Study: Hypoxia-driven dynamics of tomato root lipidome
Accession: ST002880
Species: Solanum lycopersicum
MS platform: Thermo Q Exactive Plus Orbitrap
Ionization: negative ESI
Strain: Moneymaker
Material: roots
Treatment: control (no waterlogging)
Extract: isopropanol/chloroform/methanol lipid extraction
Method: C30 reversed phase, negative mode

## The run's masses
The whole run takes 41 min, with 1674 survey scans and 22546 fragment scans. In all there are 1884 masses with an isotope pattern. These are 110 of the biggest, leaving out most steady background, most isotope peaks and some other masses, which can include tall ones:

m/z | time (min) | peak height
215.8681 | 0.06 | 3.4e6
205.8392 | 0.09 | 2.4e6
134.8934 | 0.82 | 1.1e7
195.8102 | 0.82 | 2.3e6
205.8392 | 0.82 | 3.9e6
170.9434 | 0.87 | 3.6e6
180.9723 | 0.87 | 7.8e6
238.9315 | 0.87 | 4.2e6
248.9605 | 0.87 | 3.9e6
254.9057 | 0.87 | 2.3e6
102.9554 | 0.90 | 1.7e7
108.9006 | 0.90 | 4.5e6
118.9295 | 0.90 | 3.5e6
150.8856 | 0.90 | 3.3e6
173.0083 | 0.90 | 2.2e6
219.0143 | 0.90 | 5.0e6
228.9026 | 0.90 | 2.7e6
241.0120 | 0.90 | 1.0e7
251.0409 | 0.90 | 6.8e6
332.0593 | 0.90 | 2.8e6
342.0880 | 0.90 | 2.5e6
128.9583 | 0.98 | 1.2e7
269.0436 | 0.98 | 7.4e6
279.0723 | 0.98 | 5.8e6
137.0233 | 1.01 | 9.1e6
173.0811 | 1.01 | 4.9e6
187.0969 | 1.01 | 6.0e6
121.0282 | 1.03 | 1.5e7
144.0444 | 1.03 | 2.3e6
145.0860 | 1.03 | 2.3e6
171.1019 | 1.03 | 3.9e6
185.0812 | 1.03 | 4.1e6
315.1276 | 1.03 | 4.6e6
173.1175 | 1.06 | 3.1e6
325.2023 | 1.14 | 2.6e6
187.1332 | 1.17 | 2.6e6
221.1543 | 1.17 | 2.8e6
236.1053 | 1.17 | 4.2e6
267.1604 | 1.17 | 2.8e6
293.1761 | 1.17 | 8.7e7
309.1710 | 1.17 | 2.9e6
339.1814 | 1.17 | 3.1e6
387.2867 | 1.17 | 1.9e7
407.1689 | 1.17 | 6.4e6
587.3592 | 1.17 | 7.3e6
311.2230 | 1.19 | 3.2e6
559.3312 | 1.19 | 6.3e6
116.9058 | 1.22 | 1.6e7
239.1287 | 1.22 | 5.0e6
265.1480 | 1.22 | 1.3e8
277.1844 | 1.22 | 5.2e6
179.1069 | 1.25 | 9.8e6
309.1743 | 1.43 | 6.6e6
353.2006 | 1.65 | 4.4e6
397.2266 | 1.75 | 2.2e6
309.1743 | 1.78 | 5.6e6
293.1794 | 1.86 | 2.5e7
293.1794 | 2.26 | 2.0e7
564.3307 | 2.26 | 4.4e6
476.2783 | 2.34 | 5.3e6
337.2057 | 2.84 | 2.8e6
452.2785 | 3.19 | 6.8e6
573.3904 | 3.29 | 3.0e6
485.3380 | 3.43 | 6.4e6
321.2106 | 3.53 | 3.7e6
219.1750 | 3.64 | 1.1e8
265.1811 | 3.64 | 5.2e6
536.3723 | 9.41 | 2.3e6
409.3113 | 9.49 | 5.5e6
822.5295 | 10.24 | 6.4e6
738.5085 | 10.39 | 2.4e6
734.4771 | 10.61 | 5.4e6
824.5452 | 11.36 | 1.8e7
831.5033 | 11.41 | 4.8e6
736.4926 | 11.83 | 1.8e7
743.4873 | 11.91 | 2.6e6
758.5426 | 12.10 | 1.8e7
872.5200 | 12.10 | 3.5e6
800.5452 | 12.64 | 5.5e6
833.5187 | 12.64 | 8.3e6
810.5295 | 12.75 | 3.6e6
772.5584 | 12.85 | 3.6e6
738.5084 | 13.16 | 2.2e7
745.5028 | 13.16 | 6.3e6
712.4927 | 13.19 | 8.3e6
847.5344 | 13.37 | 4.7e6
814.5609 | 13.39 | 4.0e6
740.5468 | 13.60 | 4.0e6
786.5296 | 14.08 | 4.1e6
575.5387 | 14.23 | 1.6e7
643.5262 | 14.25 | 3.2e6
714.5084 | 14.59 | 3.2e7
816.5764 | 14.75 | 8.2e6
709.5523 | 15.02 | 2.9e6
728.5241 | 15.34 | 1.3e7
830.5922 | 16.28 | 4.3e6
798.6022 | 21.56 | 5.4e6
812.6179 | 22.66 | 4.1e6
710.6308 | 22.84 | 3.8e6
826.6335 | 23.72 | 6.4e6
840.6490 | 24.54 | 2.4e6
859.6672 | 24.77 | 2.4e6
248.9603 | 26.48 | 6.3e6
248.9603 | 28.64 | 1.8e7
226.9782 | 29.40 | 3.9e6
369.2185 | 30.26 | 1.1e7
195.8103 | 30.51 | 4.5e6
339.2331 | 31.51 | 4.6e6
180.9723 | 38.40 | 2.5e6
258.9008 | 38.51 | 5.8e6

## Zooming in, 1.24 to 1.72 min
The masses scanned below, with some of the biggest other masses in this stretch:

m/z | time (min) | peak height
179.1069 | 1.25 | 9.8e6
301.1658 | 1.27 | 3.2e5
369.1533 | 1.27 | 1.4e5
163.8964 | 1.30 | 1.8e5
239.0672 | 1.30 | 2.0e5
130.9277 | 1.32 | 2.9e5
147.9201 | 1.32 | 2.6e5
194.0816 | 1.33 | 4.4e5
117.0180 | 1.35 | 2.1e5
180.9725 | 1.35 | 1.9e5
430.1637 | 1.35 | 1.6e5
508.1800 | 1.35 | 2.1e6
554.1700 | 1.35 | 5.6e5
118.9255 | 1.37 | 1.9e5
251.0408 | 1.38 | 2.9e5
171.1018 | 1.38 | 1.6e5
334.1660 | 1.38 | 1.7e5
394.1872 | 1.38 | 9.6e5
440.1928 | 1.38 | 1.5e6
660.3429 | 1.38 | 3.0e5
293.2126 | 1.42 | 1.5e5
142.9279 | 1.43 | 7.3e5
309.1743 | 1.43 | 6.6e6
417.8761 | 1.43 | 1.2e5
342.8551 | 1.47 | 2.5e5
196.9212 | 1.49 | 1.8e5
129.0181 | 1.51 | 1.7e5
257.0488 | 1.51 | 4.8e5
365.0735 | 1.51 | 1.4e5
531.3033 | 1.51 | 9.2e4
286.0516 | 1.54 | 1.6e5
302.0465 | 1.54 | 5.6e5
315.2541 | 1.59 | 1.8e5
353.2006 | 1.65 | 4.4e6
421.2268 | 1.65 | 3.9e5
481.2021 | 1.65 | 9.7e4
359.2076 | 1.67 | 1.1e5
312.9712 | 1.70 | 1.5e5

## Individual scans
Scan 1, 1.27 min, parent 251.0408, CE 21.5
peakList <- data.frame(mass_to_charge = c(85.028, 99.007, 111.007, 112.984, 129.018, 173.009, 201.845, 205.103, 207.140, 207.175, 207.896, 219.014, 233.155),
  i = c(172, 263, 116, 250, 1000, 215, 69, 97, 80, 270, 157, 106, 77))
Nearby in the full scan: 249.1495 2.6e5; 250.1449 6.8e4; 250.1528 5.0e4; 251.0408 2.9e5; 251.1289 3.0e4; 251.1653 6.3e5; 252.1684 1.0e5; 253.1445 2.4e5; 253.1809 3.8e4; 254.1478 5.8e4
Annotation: The ion is C8H11O9-. The spectrum may be mixed.

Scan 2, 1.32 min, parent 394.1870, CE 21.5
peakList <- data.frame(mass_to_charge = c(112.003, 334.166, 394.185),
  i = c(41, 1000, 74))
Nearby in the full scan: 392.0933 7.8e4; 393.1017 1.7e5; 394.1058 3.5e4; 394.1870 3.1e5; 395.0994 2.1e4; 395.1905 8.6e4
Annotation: Best ion formula, uncertain: C20H28NO7-.
Peak formulas, by exact mass: 334.166 = C18H24NO5- (loss of C2H4O2); 394.185 = precursor

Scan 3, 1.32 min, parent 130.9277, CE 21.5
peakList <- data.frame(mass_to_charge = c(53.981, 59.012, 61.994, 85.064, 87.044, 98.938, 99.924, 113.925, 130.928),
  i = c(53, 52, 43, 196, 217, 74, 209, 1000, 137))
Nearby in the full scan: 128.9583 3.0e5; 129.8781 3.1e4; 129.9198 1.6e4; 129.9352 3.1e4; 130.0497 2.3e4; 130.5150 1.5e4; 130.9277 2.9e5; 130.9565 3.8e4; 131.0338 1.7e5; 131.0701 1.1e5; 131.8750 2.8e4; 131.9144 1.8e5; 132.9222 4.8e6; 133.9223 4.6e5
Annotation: Likely inorganic or metal-containing ion. The spectrum may be mixed.

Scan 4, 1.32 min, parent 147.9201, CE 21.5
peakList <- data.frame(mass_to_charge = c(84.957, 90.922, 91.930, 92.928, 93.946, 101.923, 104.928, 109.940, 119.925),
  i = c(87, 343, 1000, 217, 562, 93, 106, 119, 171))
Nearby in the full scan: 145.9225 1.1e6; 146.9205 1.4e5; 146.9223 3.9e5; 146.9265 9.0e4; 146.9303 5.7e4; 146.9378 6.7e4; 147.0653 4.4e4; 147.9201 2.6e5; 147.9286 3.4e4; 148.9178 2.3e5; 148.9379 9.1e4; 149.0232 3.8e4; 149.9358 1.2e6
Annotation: Likely inorganic or metal-containing ion.

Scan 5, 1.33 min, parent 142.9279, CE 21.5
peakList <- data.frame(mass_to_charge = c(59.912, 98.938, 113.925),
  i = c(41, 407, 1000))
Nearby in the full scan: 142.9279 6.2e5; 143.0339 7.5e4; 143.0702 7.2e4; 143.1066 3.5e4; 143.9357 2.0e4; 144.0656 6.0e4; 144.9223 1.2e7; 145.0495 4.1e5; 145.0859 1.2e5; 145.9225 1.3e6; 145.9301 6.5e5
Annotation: Likely inorganic or metal-containing ion. A better scan would help confirm this.

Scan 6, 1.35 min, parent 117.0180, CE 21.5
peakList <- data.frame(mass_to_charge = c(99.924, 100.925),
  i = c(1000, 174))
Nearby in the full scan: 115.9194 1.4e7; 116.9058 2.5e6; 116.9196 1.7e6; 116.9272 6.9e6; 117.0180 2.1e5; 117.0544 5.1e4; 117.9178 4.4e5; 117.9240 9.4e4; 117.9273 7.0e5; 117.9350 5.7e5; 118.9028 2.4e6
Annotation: Likely inorganic or metal-containing ion. A better scan would help confirm this. The spectrum may be mixed.

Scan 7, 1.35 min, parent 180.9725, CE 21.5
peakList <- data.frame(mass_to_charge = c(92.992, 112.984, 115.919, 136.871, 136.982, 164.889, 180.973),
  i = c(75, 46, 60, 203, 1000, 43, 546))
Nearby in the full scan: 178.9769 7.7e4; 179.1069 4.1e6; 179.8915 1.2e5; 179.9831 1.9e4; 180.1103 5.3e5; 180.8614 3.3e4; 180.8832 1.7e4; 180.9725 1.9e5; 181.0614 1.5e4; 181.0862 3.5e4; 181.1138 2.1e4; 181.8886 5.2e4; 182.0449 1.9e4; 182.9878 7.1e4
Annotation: Likely inorganic or metal-containing ion.

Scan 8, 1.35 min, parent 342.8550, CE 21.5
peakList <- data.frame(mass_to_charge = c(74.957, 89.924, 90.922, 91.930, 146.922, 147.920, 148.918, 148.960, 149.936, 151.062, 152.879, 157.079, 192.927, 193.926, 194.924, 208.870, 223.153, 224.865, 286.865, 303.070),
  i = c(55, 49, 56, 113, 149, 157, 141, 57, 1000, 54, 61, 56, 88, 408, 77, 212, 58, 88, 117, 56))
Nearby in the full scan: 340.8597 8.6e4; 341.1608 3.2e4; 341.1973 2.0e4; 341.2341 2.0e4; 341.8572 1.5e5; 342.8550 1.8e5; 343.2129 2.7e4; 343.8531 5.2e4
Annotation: Likely inorganic or metal-containing ion.

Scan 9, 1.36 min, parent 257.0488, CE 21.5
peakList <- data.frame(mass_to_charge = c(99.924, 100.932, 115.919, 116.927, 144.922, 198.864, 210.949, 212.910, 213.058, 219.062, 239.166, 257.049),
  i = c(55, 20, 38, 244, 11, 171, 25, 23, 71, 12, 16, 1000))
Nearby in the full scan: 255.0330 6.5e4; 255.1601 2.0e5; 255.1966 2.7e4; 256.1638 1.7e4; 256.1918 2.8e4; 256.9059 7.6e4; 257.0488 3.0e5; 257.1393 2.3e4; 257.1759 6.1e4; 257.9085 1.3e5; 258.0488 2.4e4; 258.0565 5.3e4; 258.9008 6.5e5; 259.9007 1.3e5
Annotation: Likely inorganic or metal-containing ion.

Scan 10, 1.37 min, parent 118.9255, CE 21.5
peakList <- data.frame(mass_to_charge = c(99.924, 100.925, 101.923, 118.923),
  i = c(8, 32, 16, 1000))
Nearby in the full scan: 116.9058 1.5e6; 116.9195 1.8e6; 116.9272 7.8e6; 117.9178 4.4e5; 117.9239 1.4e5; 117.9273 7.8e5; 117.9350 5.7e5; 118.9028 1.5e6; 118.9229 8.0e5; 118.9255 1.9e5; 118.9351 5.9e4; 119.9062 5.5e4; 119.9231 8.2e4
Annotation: Likely inorganic or metal-containing ion. The spectrum may be mixed.

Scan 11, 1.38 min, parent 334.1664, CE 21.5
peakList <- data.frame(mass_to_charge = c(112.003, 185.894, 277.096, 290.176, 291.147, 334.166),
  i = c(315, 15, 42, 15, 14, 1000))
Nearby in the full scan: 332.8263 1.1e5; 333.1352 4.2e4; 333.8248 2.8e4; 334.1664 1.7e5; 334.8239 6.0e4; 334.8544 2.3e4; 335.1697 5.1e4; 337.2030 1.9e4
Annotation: Appears at about the same time as scan 2, which has this ion among its fragments, so it may be a piece broken off in the ion source. Without that clue: Best ion formula, uncertain: C18H24NO5-.

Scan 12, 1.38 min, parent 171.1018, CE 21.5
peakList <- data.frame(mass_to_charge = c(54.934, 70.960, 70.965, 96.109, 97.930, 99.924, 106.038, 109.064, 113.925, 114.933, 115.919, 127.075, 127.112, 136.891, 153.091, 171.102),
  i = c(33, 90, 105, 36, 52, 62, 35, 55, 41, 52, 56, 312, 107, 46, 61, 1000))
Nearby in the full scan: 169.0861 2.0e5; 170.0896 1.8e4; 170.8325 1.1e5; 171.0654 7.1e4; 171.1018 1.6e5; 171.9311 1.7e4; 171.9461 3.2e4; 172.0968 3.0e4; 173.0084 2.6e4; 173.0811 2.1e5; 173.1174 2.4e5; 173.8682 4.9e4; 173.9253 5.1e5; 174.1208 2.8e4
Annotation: Neutral losses: CO2 to 127.112. The spectrum may be mixed.

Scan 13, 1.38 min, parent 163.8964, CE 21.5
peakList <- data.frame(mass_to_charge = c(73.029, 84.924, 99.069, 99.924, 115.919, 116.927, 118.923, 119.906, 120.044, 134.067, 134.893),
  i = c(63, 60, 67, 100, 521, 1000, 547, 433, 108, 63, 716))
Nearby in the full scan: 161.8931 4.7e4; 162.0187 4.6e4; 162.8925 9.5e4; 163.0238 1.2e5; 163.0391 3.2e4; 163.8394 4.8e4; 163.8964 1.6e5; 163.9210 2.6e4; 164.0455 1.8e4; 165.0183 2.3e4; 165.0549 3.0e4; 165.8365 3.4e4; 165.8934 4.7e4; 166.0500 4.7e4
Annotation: Likely inorganic or metal-containing ion.

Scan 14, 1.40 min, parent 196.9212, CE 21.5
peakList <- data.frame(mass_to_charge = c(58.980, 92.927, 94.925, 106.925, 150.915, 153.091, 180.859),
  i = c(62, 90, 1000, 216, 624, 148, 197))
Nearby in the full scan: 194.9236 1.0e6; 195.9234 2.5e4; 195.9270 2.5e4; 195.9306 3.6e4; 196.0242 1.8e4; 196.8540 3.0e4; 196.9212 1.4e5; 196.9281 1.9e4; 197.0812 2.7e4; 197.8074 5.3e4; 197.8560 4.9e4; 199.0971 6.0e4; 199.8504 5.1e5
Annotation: Likely inorganic or metal-containing ion. A better scan would help confirm this.

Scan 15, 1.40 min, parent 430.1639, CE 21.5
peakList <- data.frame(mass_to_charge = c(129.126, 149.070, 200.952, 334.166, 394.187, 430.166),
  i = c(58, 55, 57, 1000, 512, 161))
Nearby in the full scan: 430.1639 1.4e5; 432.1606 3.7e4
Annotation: Appears at about the same time as scan 2, and the two masses fit one molecule, C20H29NO7, as [M-H]- there and [M+Cl]- here. That would make the ion C20H29ClNO7-.
Peak formulas, by exact mass: 334.166 = C18H24NO5- (loss of C2H5ClO2); 394.187 = C20H28NO7- (loss of HCl); 430.166 = precursor

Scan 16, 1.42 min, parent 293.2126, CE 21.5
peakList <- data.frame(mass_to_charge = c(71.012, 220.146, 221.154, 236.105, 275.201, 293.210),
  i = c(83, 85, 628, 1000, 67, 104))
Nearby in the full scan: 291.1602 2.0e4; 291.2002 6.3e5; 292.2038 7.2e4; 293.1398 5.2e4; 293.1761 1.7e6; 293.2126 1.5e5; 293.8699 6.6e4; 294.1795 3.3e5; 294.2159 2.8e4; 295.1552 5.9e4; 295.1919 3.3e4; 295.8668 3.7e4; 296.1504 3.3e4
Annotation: Likely formula C18H30O3 ([M-H]-, ion C18H29O3-). The spectrum may be mixed.

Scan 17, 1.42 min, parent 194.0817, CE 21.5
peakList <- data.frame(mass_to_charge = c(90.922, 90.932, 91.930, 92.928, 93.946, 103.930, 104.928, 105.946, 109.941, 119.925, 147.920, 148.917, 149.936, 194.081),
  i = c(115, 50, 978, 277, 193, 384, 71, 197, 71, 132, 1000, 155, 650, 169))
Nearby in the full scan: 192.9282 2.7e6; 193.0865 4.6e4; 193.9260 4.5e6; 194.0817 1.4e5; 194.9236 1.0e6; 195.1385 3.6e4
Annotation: Likely inorganic or metal-containing ion. The spectrum may be mixed.

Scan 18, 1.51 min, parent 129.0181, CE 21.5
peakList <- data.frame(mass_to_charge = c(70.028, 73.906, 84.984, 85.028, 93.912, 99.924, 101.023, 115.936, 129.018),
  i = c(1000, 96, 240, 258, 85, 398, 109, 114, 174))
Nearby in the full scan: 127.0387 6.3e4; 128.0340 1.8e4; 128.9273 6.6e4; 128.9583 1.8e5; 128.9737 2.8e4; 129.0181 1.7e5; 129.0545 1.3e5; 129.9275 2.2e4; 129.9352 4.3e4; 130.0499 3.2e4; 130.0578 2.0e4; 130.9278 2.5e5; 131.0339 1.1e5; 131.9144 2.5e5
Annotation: Likely inorganic or metal-containing ion. A better scan would help confirm this. The spectrum may be mixed.

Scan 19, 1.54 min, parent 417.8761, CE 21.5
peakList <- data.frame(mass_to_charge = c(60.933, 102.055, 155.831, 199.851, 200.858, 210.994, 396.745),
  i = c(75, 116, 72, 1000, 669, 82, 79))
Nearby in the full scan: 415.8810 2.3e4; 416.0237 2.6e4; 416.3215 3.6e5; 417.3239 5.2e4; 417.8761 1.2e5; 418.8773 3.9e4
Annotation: Likely inorganic or metal-containing ion. A better scan would help confirm this.

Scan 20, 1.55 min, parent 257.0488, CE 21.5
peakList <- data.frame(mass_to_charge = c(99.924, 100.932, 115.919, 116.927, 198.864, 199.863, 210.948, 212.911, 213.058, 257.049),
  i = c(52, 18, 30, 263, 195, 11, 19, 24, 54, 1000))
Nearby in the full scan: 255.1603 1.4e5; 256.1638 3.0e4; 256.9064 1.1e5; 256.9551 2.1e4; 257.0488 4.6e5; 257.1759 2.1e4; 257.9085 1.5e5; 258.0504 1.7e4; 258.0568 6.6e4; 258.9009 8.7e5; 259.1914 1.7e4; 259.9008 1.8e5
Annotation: Likely inorganic or metal-containing ion.

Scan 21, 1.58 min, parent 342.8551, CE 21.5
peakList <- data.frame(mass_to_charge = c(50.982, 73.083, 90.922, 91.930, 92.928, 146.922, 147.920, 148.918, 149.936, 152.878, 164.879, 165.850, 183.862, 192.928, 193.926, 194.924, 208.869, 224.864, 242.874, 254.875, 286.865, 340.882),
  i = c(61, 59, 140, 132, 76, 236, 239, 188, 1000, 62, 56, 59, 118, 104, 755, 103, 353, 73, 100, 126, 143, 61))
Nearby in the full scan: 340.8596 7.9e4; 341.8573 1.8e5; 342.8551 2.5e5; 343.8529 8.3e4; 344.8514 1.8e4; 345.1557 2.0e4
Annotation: Likely inorganic or metal-containing ion.

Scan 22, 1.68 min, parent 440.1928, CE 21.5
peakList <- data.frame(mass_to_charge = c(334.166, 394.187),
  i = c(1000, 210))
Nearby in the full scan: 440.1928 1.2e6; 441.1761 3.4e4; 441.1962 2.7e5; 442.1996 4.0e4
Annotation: This mass peaks at the same time as that of scan 2, and the two masses fit one molecule, C20H29NO7, as [M-H]- there and [M+HCOO]- here. So this ion is probably C21H30NO9-.
Peak formulas, by exact mass: 334.166 = C18H24NO5- (loss of C3H6O4); 394.187 = C20H28NO7- (loss of CH2O2)

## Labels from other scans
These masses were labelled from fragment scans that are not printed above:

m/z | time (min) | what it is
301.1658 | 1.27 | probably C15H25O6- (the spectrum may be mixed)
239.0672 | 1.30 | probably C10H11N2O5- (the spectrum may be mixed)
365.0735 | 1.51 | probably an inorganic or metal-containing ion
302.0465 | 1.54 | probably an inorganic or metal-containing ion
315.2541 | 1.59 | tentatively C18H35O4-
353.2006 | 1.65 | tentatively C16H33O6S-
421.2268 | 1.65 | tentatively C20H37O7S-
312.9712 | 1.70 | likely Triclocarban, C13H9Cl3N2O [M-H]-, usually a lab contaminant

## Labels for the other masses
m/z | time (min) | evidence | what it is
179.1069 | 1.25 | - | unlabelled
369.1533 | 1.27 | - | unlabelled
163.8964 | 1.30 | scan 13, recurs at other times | probably an inorganic or metal-containing ion (perhaps background, or a peak's tail)
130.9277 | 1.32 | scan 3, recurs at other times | probably an inorganic or metal-containing ion (perhaps background, or a peak's tail)
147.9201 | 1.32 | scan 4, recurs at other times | probably an inorganic or metal-containing ion (perhaps background, or a peak's tail)
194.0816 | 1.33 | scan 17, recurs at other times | probably an inorganic or metal-containing ion (perhaps background, or a peak's tail)
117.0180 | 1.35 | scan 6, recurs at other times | probably an inorganic or metal-containing ion (perhaps background, or a peak's tail)
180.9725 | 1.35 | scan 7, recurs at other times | probably an inorganic or metal-containing ion (perhaps background, or a peak's tail)
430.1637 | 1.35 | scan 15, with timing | probably [M+Cl]- of the molecule that gives 440.1928 (C20H29NO7)
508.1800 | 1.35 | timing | probably [M+HCOO+HCOONa]- of the molecule that gives 440.1928 (C20H29NO7)
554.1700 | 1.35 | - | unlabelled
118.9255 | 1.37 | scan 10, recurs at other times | probably an inorganic or metal-containing ion (perhaps background, or a peak's tail)
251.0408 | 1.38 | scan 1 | probably C8H11O9- (the spectrum may be mixed)
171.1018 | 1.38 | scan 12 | unlabelled
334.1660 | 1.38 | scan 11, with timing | C18H24NO5-, probably an in-source fragment of the molecule that gives 440.1928 (C20H29NO7)
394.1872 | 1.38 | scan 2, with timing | probably [M-H]- of the molecule that gives 440.1928 (C20H29NO7)
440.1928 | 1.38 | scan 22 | C21H30NO9-, which with 394.1872, 430.1637, 508.1800 and 334.1660 fits [M+HCOO]- of C20H29NO7
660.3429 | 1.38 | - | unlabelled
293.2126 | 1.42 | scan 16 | probably C18H30O3 [M-H]- (the spectrum may be mixed)
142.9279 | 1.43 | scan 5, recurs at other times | probably an inorganic or metal-containing ion (perhaps background, or a peak's tail)
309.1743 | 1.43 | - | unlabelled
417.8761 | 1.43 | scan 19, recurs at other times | probably an inorganic or metal-containing ion (perhaps background, or a peak's tail)
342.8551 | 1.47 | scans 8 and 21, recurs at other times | probably an inorganic or metal-containing ion (perhaps background, or a peak's tail)
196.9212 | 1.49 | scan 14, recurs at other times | probably an inorganic or metal-containing ion (perhaps background, or a peak's tail)
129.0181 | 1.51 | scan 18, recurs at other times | probably an inorganic or metal-containing ion (perhaps background, or a peak's tail)
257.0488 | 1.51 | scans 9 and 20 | probably an inorganic or metal-containing ion
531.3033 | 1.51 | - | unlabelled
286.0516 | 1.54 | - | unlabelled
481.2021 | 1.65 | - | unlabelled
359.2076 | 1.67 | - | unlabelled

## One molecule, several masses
- At 1.38 min, 5 masses probably come from one molecule, C20H29NO7: 440.1928 [M+HCOO]-, 394.1872 [M-H]-, 430.1637 [M+Cl]-, 508.1800 [M+HCOO+HCOONa]- and 334.1660 fragment.